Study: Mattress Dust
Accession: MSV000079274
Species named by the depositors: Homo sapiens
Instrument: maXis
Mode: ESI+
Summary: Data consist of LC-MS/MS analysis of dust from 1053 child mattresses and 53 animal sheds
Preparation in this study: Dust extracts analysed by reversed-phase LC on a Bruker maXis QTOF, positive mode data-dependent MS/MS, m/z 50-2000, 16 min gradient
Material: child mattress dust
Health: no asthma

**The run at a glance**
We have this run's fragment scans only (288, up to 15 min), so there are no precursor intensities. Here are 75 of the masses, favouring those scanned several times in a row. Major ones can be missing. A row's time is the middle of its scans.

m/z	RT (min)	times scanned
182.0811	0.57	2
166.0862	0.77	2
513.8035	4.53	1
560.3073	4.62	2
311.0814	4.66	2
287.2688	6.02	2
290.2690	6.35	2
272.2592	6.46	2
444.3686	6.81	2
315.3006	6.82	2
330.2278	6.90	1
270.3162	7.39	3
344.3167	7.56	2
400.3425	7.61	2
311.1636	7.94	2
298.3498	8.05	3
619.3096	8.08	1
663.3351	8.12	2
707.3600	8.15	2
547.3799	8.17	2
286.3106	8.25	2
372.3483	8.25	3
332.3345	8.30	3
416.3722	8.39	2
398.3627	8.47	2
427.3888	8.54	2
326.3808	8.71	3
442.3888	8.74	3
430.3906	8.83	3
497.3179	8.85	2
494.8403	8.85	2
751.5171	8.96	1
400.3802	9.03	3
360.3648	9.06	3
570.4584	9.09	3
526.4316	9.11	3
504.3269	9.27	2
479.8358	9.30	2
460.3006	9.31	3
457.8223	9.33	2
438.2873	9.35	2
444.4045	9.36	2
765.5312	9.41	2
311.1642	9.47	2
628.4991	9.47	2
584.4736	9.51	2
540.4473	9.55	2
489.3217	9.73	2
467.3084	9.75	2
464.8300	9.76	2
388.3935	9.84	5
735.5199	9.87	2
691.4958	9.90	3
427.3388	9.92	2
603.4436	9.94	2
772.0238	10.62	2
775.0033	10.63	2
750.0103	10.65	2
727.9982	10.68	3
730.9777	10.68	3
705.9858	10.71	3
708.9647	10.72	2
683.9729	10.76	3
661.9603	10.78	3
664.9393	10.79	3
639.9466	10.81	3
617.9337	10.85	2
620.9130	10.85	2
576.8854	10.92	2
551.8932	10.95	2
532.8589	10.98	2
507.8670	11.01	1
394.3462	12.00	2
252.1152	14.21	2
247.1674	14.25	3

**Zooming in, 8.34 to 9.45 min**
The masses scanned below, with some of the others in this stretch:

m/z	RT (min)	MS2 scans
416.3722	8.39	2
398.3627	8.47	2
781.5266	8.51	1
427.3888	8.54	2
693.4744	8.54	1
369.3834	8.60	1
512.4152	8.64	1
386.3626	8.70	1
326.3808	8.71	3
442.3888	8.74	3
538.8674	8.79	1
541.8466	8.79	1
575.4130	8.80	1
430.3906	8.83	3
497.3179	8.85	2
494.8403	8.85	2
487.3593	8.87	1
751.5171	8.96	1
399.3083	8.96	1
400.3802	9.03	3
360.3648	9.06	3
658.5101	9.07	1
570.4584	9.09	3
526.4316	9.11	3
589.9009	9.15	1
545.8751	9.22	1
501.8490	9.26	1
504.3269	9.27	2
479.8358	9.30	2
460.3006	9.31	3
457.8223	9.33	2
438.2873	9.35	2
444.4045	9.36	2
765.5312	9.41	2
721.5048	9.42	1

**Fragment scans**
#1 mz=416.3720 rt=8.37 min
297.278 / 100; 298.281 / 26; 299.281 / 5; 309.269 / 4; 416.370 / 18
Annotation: Ion formula probably C24H50NO4+.
Ranked candidates for C24H50NO4 [M]+:
- CCCCCCCCCCCCCCCCC(=O)OCC[N+](C)(CCO)CCO (in silico) (11%)
- not listed (89%)
Fragment ions:
- 297.278 C19H37O2+
- 416.370 C24H50NO4+ (precursor)

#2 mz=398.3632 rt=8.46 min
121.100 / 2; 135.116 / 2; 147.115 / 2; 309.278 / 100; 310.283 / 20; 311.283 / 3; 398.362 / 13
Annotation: Tentatively CCCCCCCCC=CCCCCCCCC(=O)OCC[N+](C)(C)CCO or a related isomer (C24H48NO3, [M]+). Likely class: Fatty Acyls.
Fragment ions:
- 309.278 C20H37O2+
- 398.362 C24H48NO3+ (precursor)

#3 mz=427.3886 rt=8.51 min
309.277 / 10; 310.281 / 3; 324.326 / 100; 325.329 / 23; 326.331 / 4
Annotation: Tentatively carboxymethyl-dimethyl-[3-(octadecanoylamino)propyl]azanium, CCCCCCCCCCCCCCCCCC(=O)NCCC[N+](C)(C)CC(=O)[O-] or a related isomer (C25H50N2O3, [M+H]+).
Fragment ions:
- 309.277 C20H37O2+
- 324.326 C21H42NO+

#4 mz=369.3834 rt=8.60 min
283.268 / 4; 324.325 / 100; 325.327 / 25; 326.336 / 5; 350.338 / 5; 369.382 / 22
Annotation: Ion C23H49N2O+, likely [M+H]+ of C23H48N2O; structure open. A better scan would help confirm this.
Fragment ions:
- 324.325 C21H42NO+
- 369.382 C23H49N2O+ (precursor)

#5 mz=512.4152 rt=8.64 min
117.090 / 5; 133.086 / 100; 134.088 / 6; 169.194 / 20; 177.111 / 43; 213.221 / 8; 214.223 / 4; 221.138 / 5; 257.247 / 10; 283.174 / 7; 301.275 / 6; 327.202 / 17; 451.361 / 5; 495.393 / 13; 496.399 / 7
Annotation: Tentatively Dodecylheptaglycol, CCCCCCCCCCCCOCCOCCOCCOCCOCCOCCOCCO or a related isomer (C26H54O8, [M+NH4]+).
Fragment ions:
- 117.090 C6H13O2+
- 169.194 C12H25+
- 213.221 C14H29O+
- 221.138 C10H21O5+
- 257.247 C16H33O2+
- 283.174 C12H27O7+
- 327.202 C14H31O8+
- 451.361 C24H51O7+
- 495.393 C26H55O8+

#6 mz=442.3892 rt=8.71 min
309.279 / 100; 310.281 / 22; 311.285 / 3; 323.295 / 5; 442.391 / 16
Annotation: Ion formula probably C26H52NO4+. A better scan would help confirm this.
Fragment ions:
- 309.279 C20H37O2+
- 323.295 C21H39O2+
- 442.391 C26H52NO4+ (precursor)

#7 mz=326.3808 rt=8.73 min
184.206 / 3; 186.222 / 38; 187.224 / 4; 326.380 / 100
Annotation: Tentatively Didecyl-dimethylammonium, CCCCCCCCCC[N+](C)(C)CCCCCCCCCC or a related isomer (C22H48N, [M]+). A better scan would help confirm this.
Fragment ions:
- 184.206 C12H26N+
- 186.222 C12H28N+
- 326.380 C22H48N+ (precursor)

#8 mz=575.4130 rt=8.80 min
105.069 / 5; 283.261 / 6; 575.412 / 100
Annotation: Ion C29H60NaO9+, likely [M+Na]+ of C29H60O9; structure open. Likely class: Organooxygen compounds. Another ion of the same compound would help confirm this.
Fragment ions:
- 283.261 C18H35O2+
- 575.412 C29H60NaO9+ (precursor)

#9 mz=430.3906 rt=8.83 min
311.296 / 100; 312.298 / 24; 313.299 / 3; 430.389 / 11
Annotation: Tentatively bis(2-hydroxyethyl)-methyl-(2-octadecanoyloxyethyl)azanium, CCCCCCCCCCCCCCCCCC(=O)OCC[N+](C)(CCO)CCO or a related isomer (C25H52NO4, [M]+).
Fragment ions:
- 311.296 C20H39O2+
- 430.389 C25H52NO4+ (precursor)

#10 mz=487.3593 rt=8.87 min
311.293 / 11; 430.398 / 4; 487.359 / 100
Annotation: Ion C25H52NaO7+, likely [M+Na]+ of C25H52O7; structure open. Another ion of the same compound would help confirm this.
Fragment ions:
- 311.293 C20H39O2+
- 487.359 C25H52NaO7+ (precursor)

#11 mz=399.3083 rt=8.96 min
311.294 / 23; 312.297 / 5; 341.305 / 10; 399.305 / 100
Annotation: Tentatively 2-[2-[2-(2-tridecan-7-yloxyethoxy)ethoxy]ethoxy]ethanol, CCCCCCC(CCCCCC)OCCOCCOCCOCCO or a related isomer (C21H44O5, [M+Na]+). Likely class: Organooxygen compounds. Another ion of the same compound would help confirm this.
Fragment ions:
- 311.294 C20H39O2+
- 341.305 C21H41O3+
- 399.305 C21H44NaO5+ (precursor)

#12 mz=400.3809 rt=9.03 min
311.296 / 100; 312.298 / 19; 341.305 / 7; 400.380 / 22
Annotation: Tentatively 2-hydroxyethyl-dimethyl-(2-octadecanoyloxyethyl)azanium, CCCCCCCCCCCCCCCCCC(=O)OCC[N+](C)(C)CCO or a related isomer (C24H50NO3, [M]+).
Fragment ions:
- 311.296 C20H39O2+
- 341.305 C21H41O3+
- 400.380 C24H50NO3+ (precursor)

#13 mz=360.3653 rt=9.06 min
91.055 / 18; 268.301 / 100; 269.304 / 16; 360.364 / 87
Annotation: [M]+ of C25H46N; probably Cetalkonium, CCCCCCCCCCCCCCCC[N+](C)(C)Cc1ccccc1 or a near isomer.
Fragment ions:
- 91.055 C7H7+
- 268.301 C18H38N+
- 360.364 C25H46N+ (precursor)

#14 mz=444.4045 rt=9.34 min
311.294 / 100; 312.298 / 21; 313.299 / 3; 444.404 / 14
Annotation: Ion formula probably C26H54NO4+.
Ranked candidates for C26H54NO4 [M]+:
- CCCCCCCCCCCCCCCCCC(=O)OCC[N+](C)(C)CCOCCO (in silico) (11%)
- not listed (89%)
Fragment ions:
- 311.294 C20H39O2+
- 444.404 C26H54NO4+ (precursor)

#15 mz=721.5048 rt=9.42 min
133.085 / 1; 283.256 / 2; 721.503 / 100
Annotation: The ion is C36H74NaO12+. Another ion of the same compound would help confirm this.

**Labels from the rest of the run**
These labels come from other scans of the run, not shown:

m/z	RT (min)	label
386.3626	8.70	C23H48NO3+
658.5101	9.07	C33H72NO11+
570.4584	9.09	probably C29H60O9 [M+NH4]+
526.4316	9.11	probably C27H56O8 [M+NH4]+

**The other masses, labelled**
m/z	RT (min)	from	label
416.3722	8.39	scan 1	tentatively C24H50NO4+
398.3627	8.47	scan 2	tentatively CCCCCCCCC=CCCCCCCCC(=O)OCC[N+](C)(C)CCO or an isomer, C24H48NO3 [M]+, usually a lab contaminant
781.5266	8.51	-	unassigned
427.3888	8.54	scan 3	tentatively carboxymethyl-dimethyl-[3-(octadecanoylamino)propyl]azanium or an isomer, C25H50N2O3 [M+H]+, usually a lab contaminant
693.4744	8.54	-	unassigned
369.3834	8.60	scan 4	probably C23H48N2O [M+H]+
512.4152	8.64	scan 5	tentatively Dodecylheptaglycol or an isomer, C26H54O8 [M+NH4]+, usually a lab contaminant
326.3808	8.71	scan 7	tentatively Didecyl-dimethylammonium or an isomer, C22H48N [M]+, usually a lab contaminant
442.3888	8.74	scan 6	tentatively C26H52NO4+
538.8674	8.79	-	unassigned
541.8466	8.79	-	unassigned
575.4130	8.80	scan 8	probably C29H60O9 [M+Na]+
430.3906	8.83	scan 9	tentatively bis(2-hydroxyethyl)-methyl-(2-octadecanoyloxyethyl)azanium or an isomer, C25H52NO4 [M]+, usually a lab contaminant
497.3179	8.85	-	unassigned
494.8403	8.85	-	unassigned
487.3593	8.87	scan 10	probably C25H52O7 [M+Na]+
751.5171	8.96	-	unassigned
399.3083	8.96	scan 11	tentatively 2-[2-[2-(2-tridecan-7-yloxyethoxy)ethoxy]ethoxy]ethanol or an isomer, C21H44O5 [M+Na]+, usually a lab contaminant
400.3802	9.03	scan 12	tentatively 2-hydroxyethyl-dimethyl-(2-octadecanoyloxyethyl)azanium or an isomer, C24H50NO3 [M]+, usually a lab contaminant
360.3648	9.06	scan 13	likely Cetalkonium or an isomer, C25H46N [M]+, usually a lab contaminant
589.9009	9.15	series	likely a PEG-type polymer or detergent, in a series 44.026 Da apart in neutral mass
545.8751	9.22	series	likely a PEG-type polymer or detergent, in a series 44.026 Da apart in neutral mass
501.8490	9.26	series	likely a PEG-type polymer or detergent, in a series 44.026 Da apart in neutral mass
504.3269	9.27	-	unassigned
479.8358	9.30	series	likely a PEG-type polymer or detergent, in a series 44.026 Da apart in neutral mass
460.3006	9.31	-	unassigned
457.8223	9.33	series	likely a PEG-type polymer or detergent, in a series 44.026 Da apart in neutral mass
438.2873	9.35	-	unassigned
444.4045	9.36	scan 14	tentatively C26H54NO4+
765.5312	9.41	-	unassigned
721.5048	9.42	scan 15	probably C36H74NaO12+